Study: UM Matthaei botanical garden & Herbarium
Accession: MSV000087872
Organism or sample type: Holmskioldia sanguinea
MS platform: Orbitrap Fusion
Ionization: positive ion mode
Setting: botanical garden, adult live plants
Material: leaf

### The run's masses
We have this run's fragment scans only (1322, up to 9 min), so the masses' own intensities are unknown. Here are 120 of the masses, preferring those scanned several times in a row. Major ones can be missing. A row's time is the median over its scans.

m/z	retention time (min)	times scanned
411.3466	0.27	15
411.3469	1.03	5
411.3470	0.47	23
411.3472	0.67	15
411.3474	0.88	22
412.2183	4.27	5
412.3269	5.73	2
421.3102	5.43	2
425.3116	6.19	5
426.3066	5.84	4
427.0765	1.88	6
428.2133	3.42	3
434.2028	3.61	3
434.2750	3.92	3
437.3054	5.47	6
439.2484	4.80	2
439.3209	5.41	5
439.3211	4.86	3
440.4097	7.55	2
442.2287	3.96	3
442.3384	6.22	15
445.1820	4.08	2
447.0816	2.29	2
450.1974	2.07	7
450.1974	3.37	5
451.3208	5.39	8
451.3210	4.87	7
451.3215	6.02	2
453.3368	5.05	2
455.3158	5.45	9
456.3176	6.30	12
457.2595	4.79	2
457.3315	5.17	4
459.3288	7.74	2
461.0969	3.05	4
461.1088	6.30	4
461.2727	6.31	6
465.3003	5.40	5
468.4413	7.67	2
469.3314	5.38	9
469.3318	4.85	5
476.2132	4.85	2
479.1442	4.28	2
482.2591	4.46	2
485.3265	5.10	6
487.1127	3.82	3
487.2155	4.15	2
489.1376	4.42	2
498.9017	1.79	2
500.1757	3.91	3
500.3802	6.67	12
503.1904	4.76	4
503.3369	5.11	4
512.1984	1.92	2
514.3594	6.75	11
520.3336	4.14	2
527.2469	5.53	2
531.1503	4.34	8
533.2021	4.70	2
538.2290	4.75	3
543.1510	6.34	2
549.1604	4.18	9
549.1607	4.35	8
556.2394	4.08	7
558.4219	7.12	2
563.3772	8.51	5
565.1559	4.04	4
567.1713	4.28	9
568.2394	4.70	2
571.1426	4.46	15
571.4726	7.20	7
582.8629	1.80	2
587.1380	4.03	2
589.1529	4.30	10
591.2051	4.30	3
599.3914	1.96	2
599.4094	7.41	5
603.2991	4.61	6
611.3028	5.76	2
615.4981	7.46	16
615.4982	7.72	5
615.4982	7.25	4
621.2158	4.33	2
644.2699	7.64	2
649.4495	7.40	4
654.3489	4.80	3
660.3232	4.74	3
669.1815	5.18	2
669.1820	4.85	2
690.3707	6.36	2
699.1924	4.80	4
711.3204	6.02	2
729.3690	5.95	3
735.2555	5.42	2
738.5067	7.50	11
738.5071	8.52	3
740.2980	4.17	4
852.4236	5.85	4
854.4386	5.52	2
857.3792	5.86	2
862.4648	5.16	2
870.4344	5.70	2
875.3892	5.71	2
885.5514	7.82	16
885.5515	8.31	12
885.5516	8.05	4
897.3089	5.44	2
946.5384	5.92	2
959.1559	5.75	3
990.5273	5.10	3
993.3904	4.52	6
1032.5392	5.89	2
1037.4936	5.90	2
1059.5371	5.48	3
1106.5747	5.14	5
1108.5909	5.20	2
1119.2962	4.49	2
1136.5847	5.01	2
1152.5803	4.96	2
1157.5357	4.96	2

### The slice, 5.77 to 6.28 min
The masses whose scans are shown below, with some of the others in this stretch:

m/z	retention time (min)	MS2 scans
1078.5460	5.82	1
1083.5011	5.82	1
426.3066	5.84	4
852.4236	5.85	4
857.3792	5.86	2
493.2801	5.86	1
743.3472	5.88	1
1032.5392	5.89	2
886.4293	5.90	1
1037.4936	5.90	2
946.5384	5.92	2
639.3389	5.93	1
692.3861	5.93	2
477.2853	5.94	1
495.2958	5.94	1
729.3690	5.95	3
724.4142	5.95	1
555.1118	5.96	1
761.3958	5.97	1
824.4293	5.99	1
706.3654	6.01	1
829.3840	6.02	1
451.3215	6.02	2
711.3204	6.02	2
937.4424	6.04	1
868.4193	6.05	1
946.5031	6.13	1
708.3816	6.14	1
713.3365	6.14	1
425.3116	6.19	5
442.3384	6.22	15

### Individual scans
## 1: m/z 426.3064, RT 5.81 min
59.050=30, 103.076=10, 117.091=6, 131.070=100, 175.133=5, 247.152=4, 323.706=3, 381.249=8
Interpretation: Ion formula probably C20H44NO8+. Estimated probability 0.67.
Peak formulas, by exact mass: 59.050: C3H7O+; 103.076: C5H11O2+; 117.091: C6H13O2+; 131.070: C6H11O3+; 175.133: C9H19O3+; 381.249: C18H37O8+ (loss of C2H7N)

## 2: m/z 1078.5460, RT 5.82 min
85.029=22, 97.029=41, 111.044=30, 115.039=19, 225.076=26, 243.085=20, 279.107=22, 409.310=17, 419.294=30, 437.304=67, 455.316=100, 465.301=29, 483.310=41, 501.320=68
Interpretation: Likely formula C51H80O23 ([M+NH4]+, ion C51H84NO23+). This scan alone may not settle the call. Estimated probability 0.72.
Peak formulas, by exact mass: 85.029: C4H5O2+; 97.029: C5H5O2+; 111.044: C6H7O2+; 115.039: C5H7O3+; 225.076: C11H13O5+; 279.107: C11H19O8+; 409.310: C28H41O2+; 419.294: C29H39O2+; 455.316: C29H43O4+; 465.301: C30H41O4+; 483.310: C30H43O5+; 501.320: C30H45O6+

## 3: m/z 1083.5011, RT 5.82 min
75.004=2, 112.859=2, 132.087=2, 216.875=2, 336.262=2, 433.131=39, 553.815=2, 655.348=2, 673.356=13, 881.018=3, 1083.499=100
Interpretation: Comes out with scan 2, and the two masses fit one molecule, C51H80O23, as [M+NH4]+ there and [M+Na]+ here. That would make the ion C51H80NaO23+.
Peak formulas, by exact mass: 433.131: C16H26NaO12+; 673.356: C35H54NaO11+; 1083.499: C51H80NaO23+ (precursor)

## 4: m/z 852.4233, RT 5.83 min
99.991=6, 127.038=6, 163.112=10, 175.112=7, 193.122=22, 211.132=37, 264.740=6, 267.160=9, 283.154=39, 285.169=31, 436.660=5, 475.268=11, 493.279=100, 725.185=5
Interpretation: Ion formula probably C39H66NO19+. Estimated probability 0.74.
Peak formulas, by exact mass: 127.038: C6H7O3+; 163.112: C11H15O+; 175.112: C12H15O+; 193.122: C12H17O2+; 267.160: C15H23O4+; 283.154: C15H23O5+; 285.169: C15H25O5+; 493.279: C27H41O8+

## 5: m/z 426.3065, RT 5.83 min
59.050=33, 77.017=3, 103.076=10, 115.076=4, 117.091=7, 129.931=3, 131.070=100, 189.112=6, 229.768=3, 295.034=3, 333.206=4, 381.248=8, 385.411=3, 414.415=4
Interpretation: Ion formula probably C20H44NO8+. Estimated probability 0.67.
Peak formulas, by exact mass: 59.050: C3H7O+; 103.076: C5H11O2+; 117.091: C6H13O2+; 131.070: C6H11O3+; 189.112: C9H17O4+; 381.248: C18H37O8+ (loss of C2H7N)

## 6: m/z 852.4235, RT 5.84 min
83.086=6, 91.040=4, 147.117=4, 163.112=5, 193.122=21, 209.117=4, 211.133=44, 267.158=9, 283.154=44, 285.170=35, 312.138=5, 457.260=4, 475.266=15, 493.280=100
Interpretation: Likely formula C39H62O19 ([M+NH4]+, ion C39H66NO19+). Estimated probability 0.70.
Peak formulas, by exact mass: 83.086: C6H11+; 147.117: C11H15+; 163.112: C11H15O+; 193.122: C12H17O2+; 211.133: C12H19O3+; 283.154: C15H23O5+; 285.170: C15H25O5+; 312.138: C22H18NO+; 493.280: C27H41O8+

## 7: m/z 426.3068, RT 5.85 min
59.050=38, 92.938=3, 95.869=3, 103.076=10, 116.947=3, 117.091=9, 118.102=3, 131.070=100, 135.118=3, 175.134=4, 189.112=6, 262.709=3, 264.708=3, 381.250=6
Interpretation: Ion formula probably C20H44NO8+. Estimated probability 0.67.
Peak formulas, by exact mass: 59.050: C3H7O+; 103.076: C5H11O2+; 117.091: C6H13O2+; 131.070: C6H11O3+; 175.134: C9H19O3+; 189.112: C9H17O4+; 381.250: C18H37O8+ (loss of C2H7N)

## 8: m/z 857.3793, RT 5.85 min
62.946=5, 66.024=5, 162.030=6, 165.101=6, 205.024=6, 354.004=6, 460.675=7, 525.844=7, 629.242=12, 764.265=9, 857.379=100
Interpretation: Appears at about the same time as scan 6, and together they fit one molecule, C39H62O19, as [M+NH4]+ there and [M+Na]+ here. That would make the ion C39H62NaO19+.

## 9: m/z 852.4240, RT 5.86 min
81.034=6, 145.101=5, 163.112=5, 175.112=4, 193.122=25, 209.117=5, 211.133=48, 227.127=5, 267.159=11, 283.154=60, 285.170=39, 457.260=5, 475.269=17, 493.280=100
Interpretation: Likely formula C39H62O19 ([M+NH4]+, ion C39H66NO19+). Estimated probability 0.70.
Peak formulas, by exact mass: 81.034: C5H5O+; 145.101: C11H13+; 163.112: C11H15O+; 175.112: C12H15O+; 193.122: C12H17O2+; 209.117: C12H17O3+; 211.133: C12H19O3+; 227.127: C12H19O4+; 267.159: C15H23O4+; 283.154: C15H23O5+; 285.170: C15H25O5+; 457.260: C27H37O6+; 475.269: C27H39O7+; 493.280: C27H41O8+

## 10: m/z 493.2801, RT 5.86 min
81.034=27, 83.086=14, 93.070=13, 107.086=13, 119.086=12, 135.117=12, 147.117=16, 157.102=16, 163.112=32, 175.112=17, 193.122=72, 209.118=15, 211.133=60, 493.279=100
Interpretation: Ion formula probably C27H41O8+. Estimated probability 0.81.
Peak formulas, by exact mass: 81.034: C5H5O+; 83.086: C6H11+; 93.070: C7H9+; 107.086: C8H11+; 119.086: C9H11+; 135.117: C10H15+; 147.117: C11H15+; 157.102: C12H13+; 163.112: C11H15O+; 175.112: C12H15O+; 193.122: C12H17O2+; 209.118: C12H17O3+; 211.133: C12H19O3+; 493.279: C27H41O8+ (precursor)

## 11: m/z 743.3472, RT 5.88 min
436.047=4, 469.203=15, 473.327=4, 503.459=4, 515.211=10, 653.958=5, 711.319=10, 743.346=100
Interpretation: Ion formula probably C34H56NaO16+. Estimated probability 0.56.
Peak formulas, by exact mass: 436.047: C13H17NaO15+•; 473.327: C29H45O5+; 515.211: C22H36NaO12+; 711.319: C33H52NaO15+ (loss of CH4O); 743.346: C34H56NaO16+ (precursor)

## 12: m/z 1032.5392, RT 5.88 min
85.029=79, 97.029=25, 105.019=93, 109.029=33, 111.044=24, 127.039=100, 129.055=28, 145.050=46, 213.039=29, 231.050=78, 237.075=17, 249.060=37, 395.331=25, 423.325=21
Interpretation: Likely formula C50H78O21 ([M+NH4]+, ion C50H82NO21+). Estimated probability 0.99. Likely class: Prenol lipids.
Peak formulas, by exact mass: 85.029: C4H5O2+; 97.029: C5H5O2+; 105.019: C3H5O4+; 109.029: C6H5O2+; 111.044: C6H7O2+; 127.039: C6H7O3+; 129.055: C6H9O3+; 145.050: C6H9O4+; 213.039: C9H9O6+; 231.050: C9H11O7+; 249.060: C9H13O8+; 395.331: C28H43O+; 423.325: C29H43O2+
Chance of each structure for C50H78O21 [M+NH4]+: 15% CC1OC(OC2C(COC(=O)CC(=O)O)OC(OCC3OC(OC(=O)C45CCC(C)(O)CC4C4=CCC6C7(C)CCC(O)C(C)(C)C7CCC6(C)C4(C)CC5)C(O)C(O)C3O)C(O)C2O)C(O)C(O)C1O (in silico); 85% not listed

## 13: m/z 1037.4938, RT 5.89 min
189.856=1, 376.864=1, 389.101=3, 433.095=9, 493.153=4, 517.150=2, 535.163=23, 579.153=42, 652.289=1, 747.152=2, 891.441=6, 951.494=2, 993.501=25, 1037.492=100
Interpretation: Comes out with scan 12, and together they fit one molecule, C50H78O21, as [M+NH4]+ there and [M+Na]+ here. That would make the ion C50H78NaO21+.
Peak formulas, by exact mass: 389.101: C21H18NaO6+; 433.095: C15H22NaO13+; 493.153: C18H30NaO14+; 579.153: C21H32NaO17+; 891.441: C46H67O17+; 951.494: C47H76NaO18+ (loss of C3H2O3); 993.501: C49H78NaO19+ (loss of CO2); 1037.492: C50H78NaO21+ (precursor)

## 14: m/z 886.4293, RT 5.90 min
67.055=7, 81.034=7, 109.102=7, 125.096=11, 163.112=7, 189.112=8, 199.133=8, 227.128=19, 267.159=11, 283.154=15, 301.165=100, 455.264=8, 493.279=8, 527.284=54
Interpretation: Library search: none. No formula scored well. Fragments with one fitting formula: 163.112 C11H15O+, 125.096 C8H13O+, 109.102 C8H13+, 81.034 C5H5O+.

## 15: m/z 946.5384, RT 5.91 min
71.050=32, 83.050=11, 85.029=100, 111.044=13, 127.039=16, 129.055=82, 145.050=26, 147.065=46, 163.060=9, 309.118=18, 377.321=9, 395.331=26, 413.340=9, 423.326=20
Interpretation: Likely formula C47H76O18 ([M+NH4]+, ion C47H80NO18+). Estimated probability 0.98.
Peak formulas, by exact mass: 71.050: C4H7O+; 83.050: C5H7O+; 85.029: C4H5O2+; 111.044: C6H7O2+; 127.039: C6H7O3+; 129.055: C6H9O3+; 145.050: C6H9O4+; 147.065: C6H11O4+; 163.060: C6H11O5+; 309.118: C12H21O9+; 377.321: C28H41+; 395.331: C28H43O+; 423.326: C29H43O2+
Chance of each structure for C47H76O18 [M+NH4]+: 10% CC1OC(OC2C(CO)OC(OCC3OC(OC(=O)C45CCC(C)(O)CC4C4=CCC6C7(C)CCC(O)C(C)(C)C7CCC6(C)C4(C)CC5)C(O)C(O)C3O)C(O)C2O)C(O)C(O)C1O; 90% not listed

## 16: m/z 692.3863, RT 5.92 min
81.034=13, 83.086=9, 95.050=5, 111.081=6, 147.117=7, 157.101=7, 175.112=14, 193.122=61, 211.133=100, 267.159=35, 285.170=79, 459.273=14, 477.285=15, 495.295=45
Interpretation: Probably MGDG 24:4;O4, C33H54O14, as [M+NH4]+. Estimated probability 0.80.
Peak formulas, by exact mass: 81.034: C5H5O+; 83.086: C6H11+; 95.050: C6H7O+; 111.081: C7H11O+; 147.117: C11H15+; 157.101: C12H13+; 175.112: C12H15O+; 193.122: C12H17O2+; 211.133: C12H19O3+; 267.159: C15H23O4+; 285.170: C15H25O5+; 495.295: C27H43O8+

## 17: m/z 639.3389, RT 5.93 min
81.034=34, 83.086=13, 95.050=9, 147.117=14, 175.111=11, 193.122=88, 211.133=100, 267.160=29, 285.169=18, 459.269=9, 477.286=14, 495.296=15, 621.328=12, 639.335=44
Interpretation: Comes out with scan 16, and together they fit one molecule, C33H54O14, as [M+NH4]+ there and [M+H-2H2O]+ here. The ion is then C33H51O12+.
Peak formulas, by exact mass: 81.034: C5H5O+; 83.086: C6H11+; 95.050: C6H7O+; 147.117: C11H15+; 175.111: C12H15O+; 193.122: C12H17O2+; 211.133: C12H19O3+; 267.160: C15H23O4+; 477.286: C27H41O7+; 495.296: C27H43O8+; 621.328: C33H49O11+ (loss of H2O); 639.335: C33H51O12+ (precursor)

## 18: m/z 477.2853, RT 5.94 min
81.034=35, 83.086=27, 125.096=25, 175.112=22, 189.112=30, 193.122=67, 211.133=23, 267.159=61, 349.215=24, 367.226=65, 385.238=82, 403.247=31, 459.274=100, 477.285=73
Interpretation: Ion formula C27H41O7+; adduct and structure open. Estimated probability 0.99.
Peak formulas, by exact mass: 81.034: C5H5O+; 83.086: C6H11+; 125.096: C8H13O+; 175.112: C12H15O+; 189.112: C9H17O4+; 193.122: C12H17O2+; 211.133: C12H19O3+; 267.159: C15H23O4+; 385.238: C24H33O4+ (loss of C3H8O3); 403.247: C24H35O5+ (loss of C3H6O2); 459.274: C27H39O6+ (loss of H2O); 477.285: C27H41O7+ (precursor)

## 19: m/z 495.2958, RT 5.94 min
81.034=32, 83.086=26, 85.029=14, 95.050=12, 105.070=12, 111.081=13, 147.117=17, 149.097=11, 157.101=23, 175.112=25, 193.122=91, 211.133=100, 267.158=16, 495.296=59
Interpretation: Ion formula probably C27H43O8+. Estimated probability 0.56.
Peak formulas, by exact mass: 81.034: C5H5O+; 83.086: C6H11+; 85.029: C4H5O2+; 95.050: C6H7O+; 105.070: C8H9+; 111.081: C7H11O+; 147.117: C11H15+; 149.097: C10H13O+; 157.101: C12H13+; 175.112: C12H15O+; 193.122: C12H17O2+; 211.133: C12H19O3+; 495.296: C27H43O8+ (precursor)

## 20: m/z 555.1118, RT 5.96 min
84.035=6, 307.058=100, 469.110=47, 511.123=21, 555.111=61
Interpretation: Likely Biochanin A 7-(6-malonylglucoside), COc1ccc(-c2coc3cc(OC4OC(COC(=O)CC(=O)O)C(O)C(O)C4O)cc(O)c3c2=O)cc1 or a close isomer (C25H24O13, [M+Na]+). Estimated probability 0.71.
Peak formulas, by exact mass: 307.058: C16H12NaO5+; 469.110: C22H22NaO10+ (loss of C3H2O3); 511.123: C24H24NaO11+ (loss of CO2); 555.111: C25H24NaO13+ (precursor)
Chance of each structure for C25H24O13 [M+Na]+: 11% Biochanin A 7-(6-malonylglucoside), COc1ccc(-c2coc3cc(OC4OC(COC(=O)CC(=O)O)C(O)C(O)C4O)cc(O)c3c2=O)cc1; 7% COc1ccc(-c2cc(=O)c3c(O)cc(OC4OC(COC(=O)CC(=O)O)C(O)C(O)C4O)cc3o2)cc1; 82% not listed

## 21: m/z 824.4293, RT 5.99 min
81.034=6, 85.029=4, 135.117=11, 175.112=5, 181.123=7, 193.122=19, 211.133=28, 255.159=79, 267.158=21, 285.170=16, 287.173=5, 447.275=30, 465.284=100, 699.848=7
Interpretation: Ion formula probably C38H66NO18+. Estimated probability 0.51.
Peak formulas, by exact mass: 81.034: C5H5O+; 85.029: C4H5O2+; 135.117: C10H15+; 175.112: C12H15O+; 181.123: C11H17O2+; 193.122: C12H17O2+; 211.133: C12H19O3+; 255.159: C14H23O4+; 285.170: C15H25O5+; 447.275: C26H39O6+; 465.284: C26H41O7+

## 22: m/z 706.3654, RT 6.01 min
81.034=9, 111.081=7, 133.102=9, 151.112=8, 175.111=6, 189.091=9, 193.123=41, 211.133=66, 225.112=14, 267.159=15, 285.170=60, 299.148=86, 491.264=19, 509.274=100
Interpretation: Tentatively the lipid MGDG 24:5;O5 (C33H52O15, [M+NH4]+). Estimated probability 0.64.
Peak formulas, by exact mass: 81.034: C5H5O+; 111.081: C7H11O+; 133.102: C10H13+; 151.112: C10H15O+; 175.111: C12H15O+; 189.091: C12H13O2+; 193.123: C12H17O2+; 211.133: C12H19O3+; 225.112: C12H17O4+; 267.159: C15H23O4+; 285.170: C15H25O5+; 509.274: C27H41O9+

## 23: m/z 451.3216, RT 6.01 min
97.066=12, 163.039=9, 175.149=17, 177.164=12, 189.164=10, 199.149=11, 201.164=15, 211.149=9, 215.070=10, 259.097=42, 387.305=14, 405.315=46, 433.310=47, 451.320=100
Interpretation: Ion formula C30H43O3+; adduct and structure open. Estimated probability 1.00.
Peak formulas, by exact mass: 97.066: C6H9O+; 163.039: C9H7O3+; 175.149: C13H19+; 177.164: C13H21+; 189.164: C14H21+; 199.149: C15H19+; 201.164: C15H21+; 211.149: C16H19+; 215.070: C13H11O3+; 387.305: C29H39+ (loss of CH2O2 + H2O); 405.315: C29H41O+ (loss of CH2O2); 433.310: C30H41O2+ (loss of H2O); 451.320: C30H43O3+ (precursor)

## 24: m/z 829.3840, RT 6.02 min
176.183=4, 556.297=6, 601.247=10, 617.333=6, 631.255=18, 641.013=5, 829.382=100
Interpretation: Ion formula probably C38H62NaO18+. This scan alone may not settle the call.

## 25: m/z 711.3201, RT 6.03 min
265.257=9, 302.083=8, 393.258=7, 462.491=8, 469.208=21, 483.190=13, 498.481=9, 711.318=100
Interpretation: Elutes with scan 22, and the two masses fit one molecule, C33H52O15, as [M+NH4]+ there and [M+Na]+ here. That would make the ion C33H52NaO15+.

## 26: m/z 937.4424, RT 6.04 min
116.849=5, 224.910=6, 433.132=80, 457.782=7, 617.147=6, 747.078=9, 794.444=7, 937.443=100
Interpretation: Ion formula probably C45H70NaO19+. Estimated probability 0.51.
Peak formulas, by exact mass: 433.132: C16H26NaO12+; 937.443: C45H70NaO19+ (precursor)

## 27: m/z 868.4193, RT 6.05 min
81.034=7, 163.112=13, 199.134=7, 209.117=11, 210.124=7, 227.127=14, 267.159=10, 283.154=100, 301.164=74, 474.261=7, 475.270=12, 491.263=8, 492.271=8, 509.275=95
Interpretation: Ion formula probably C39H66NO20+.
Peak formulas, by exact mass: 81.034: C5H5O+; 163.112: C11H15O+; 199.134: C11H19O3+; 209.117: C12H17O3+; 267.159: C15H23O4+; 283.154: C15H23O5+; 301.164: C15H25O6+; 475.270: C27H39O7+; 491.263: C27H39O8+; 509.275: C27H41O9+

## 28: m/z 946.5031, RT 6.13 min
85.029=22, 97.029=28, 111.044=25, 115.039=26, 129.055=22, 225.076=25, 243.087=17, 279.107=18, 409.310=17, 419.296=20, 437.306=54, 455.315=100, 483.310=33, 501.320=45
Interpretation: Ion formula probably C46H76NO19+. Estimated probability 0.59.
Peak formulas, by exact mass: 85.029: C4H5O2+; 97.029: C5H5O2+; 111.044: C6H7O2+; 115.039: C5H7O3+; 129.055: C6H9O3+; 225.076: C11H13O5+; 243.087: C11H15O6+; 279.107: C11H19O8+; 409.310: C28H41O2+; 419.296: C29H39O2+; 437.306: C29H41O3+; 455.315: C29H43O4+

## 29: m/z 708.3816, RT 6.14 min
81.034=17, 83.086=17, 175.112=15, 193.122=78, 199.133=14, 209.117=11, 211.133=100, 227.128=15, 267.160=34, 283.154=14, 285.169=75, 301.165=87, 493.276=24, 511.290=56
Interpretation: Likely formula C33H54O15 ([M+NH4]+, ion C33H58NO15+). Estimated probability 0.85.
Peak formulas, by exact mass: 81.034: C5H5O+; 83.086: C6H11+; 175.112: C12H15O+; 193.122: C12H17O2+; 199.133: C11H19O3+; 209.117: C12H17O3+; 211.133: C12H19O3+; 227.128: C12H19O4+; 267.160: C15H23O4+; 283.154: C15H23O5+; 285.169: C15H25O5+; 301.165: C15H25O6+; 511.290: C27H43O9+

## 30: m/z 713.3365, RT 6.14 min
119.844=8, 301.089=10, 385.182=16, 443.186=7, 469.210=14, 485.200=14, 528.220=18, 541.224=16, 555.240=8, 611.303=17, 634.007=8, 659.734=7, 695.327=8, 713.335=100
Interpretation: Appears at about the same time as scan 29, and the two masses fit one molecule, C33H54O15, as [M+NH4]+ there and [M+Na]+ here. That would make the ion C33H54NaO15+.

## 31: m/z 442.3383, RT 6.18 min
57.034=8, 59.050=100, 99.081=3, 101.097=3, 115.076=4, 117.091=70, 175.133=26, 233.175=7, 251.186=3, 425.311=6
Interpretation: [M+NH4]+ of C21H44O8, probably PPG (7), CC(O)COC(C)COC(C)COC(C)COC(C)COC(C)COC(C)CO. Estimated probability 0.86. Likely class: Organooxygen compounds.
Peak formulas, by exact mass: 57.034: C3H5O+; 59.050: C3H7O+; 115.076: C6H11O2+; 117.091: C6H13O2+; 175.133: C9H19O3+; 233.175: C12H25O4+; 425.311: C21H45O8+ (loss of NH3)
Chance of each structure for C21H44O8 [M+NH4]+: 86% PPG (7), CC(O)COC(C)COC(C)COC(C)COC(C)COC(C)COC(C)CO; 3% CC(O)COCC(C)OCC(C)OCC(C)OCC(C)OCC(C)OCC(C)O; 11% not listed

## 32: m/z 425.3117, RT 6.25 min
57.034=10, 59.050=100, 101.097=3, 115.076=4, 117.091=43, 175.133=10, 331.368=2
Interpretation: Elutes with scan 31, and together they fit one molecule, C21H44O8, as [M+NH4]+ there and [M+H]+ here. Level 2: PPG (7) | C21H44O8 | [M+H]+ | CC(O)COC(C)COC(C)COC(C)COC(C)COC(C)COC(C)CO.
Peak formulas, by exact mass: 57.034: C3H5O+; 59.050: C3H7O+; 115.076: C6H11O2+; 117.091: C6H13O2+; 175.133: C9H19O3+

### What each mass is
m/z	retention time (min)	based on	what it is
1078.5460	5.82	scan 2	probably C51H80O23 [M+NH4]+
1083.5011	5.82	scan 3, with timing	probably [M+Na]+ of the molecule that gives 1078.5460 (C51H80O23)
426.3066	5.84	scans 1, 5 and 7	tentatively C20H44NO8+
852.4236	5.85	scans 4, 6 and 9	probably C39H62O19 [M+NH4]+
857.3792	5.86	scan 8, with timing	probably [M+Na]+ of the molecule that gives 852.4236 (C39H62O19)
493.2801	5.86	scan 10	tentatively C27H41O8+
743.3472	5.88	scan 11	tentatively C34H56NaO16+
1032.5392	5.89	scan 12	probably C50H78O21 [M+NH4]+
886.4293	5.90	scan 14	unknown
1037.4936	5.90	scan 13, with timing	probably [M+Na]+ of the molecule that gives 1032.5392 (C50H78O21)
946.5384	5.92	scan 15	probably C47H76O18 [M+NH4]+
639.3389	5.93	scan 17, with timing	probably [M+H-2H2O]+ of the molecule that gives 692.3861 (likely MGDG 24:4;O4)
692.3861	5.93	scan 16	likely MGDG 24:4;O4, C33H54O14 [M+NH4]+
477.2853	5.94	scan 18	C27H41O7+
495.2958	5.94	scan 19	tentatively C27H43O8+
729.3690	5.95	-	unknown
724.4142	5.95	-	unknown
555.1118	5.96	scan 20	likely Biochanin A 7-(6-malonylglucoside) or an isomer, C25H24O13 [M+Na]+
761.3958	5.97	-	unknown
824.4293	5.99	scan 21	tentatively C38H66NO18+
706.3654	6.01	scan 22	tentatively MGDG 24:5;O5, C33H52O15 [M+NH4]+
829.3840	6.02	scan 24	tentatively C38H62NaO18+
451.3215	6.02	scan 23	C30H43O3+
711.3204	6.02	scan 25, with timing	probably [M+Na]+ of the molecule that gives 706.3654 (tentatively MGDG 24:5;O5)
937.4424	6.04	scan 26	tentatively C45H70NaO19+
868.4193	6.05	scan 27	tentatively C39H66NO20+
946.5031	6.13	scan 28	tentatively C46H76NO19+
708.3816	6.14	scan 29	probably C33H54O15 [M+NH4]+
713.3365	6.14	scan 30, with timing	probably [M+Na]+ of the molecule that gives 708.3816 (C33H54O15)
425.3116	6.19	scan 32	putatively PPG (7), C21H44O8 [M+H]+, usually a lab contaminant
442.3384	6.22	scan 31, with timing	probably [M+NH4]+ of the molecule that gives 425.3116 (putatively PPG (7)), usually a lab contaminant

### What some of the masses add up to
- At 5.82 min, 2 masses probably come from one molecule, C51H80O23: 1078.5460 [M+NH4]+ and 1083.5011 [M+Na]+.
- At 5.85 min, 2 masses probably come from one molecule, C39H62O19: 852.4236 [M+NH4]+ and 857.3792 [M+Na]+.
- At 5.89 min, 2 masses probably come from one molecule, C50H78O21: 1032.5392 [M+NH4]+ and 1037.4936 [M+Na]+.
- At 5.93 min, 2 masses probably come from one molecule, likely MGDG 24:4;O4 (C33H54O14): 692.3861 [M+NH4]+ and 639.3389 [M+H-2H2O]+.
- At 6.01 min, 2 masses probably come from one molecule, tentatively MGDG 24:5;O5 (C33H52O15): 706.3654 [M+NH4]+ and 711.3204 [M+Na]+.
- At 6.14 min, 2 masses probably come from one molecule, C33H54O15: 708.3816 [M+NH4]+ and 713.3365 [M+Na]+.
- At 6.19 min, 2 masses probably come from one molecule, putatively PPG (7) (C21H44O8), usually a lab contaminant: 425.3116 [M+H]+ and 442.3384 [M+NH4]+.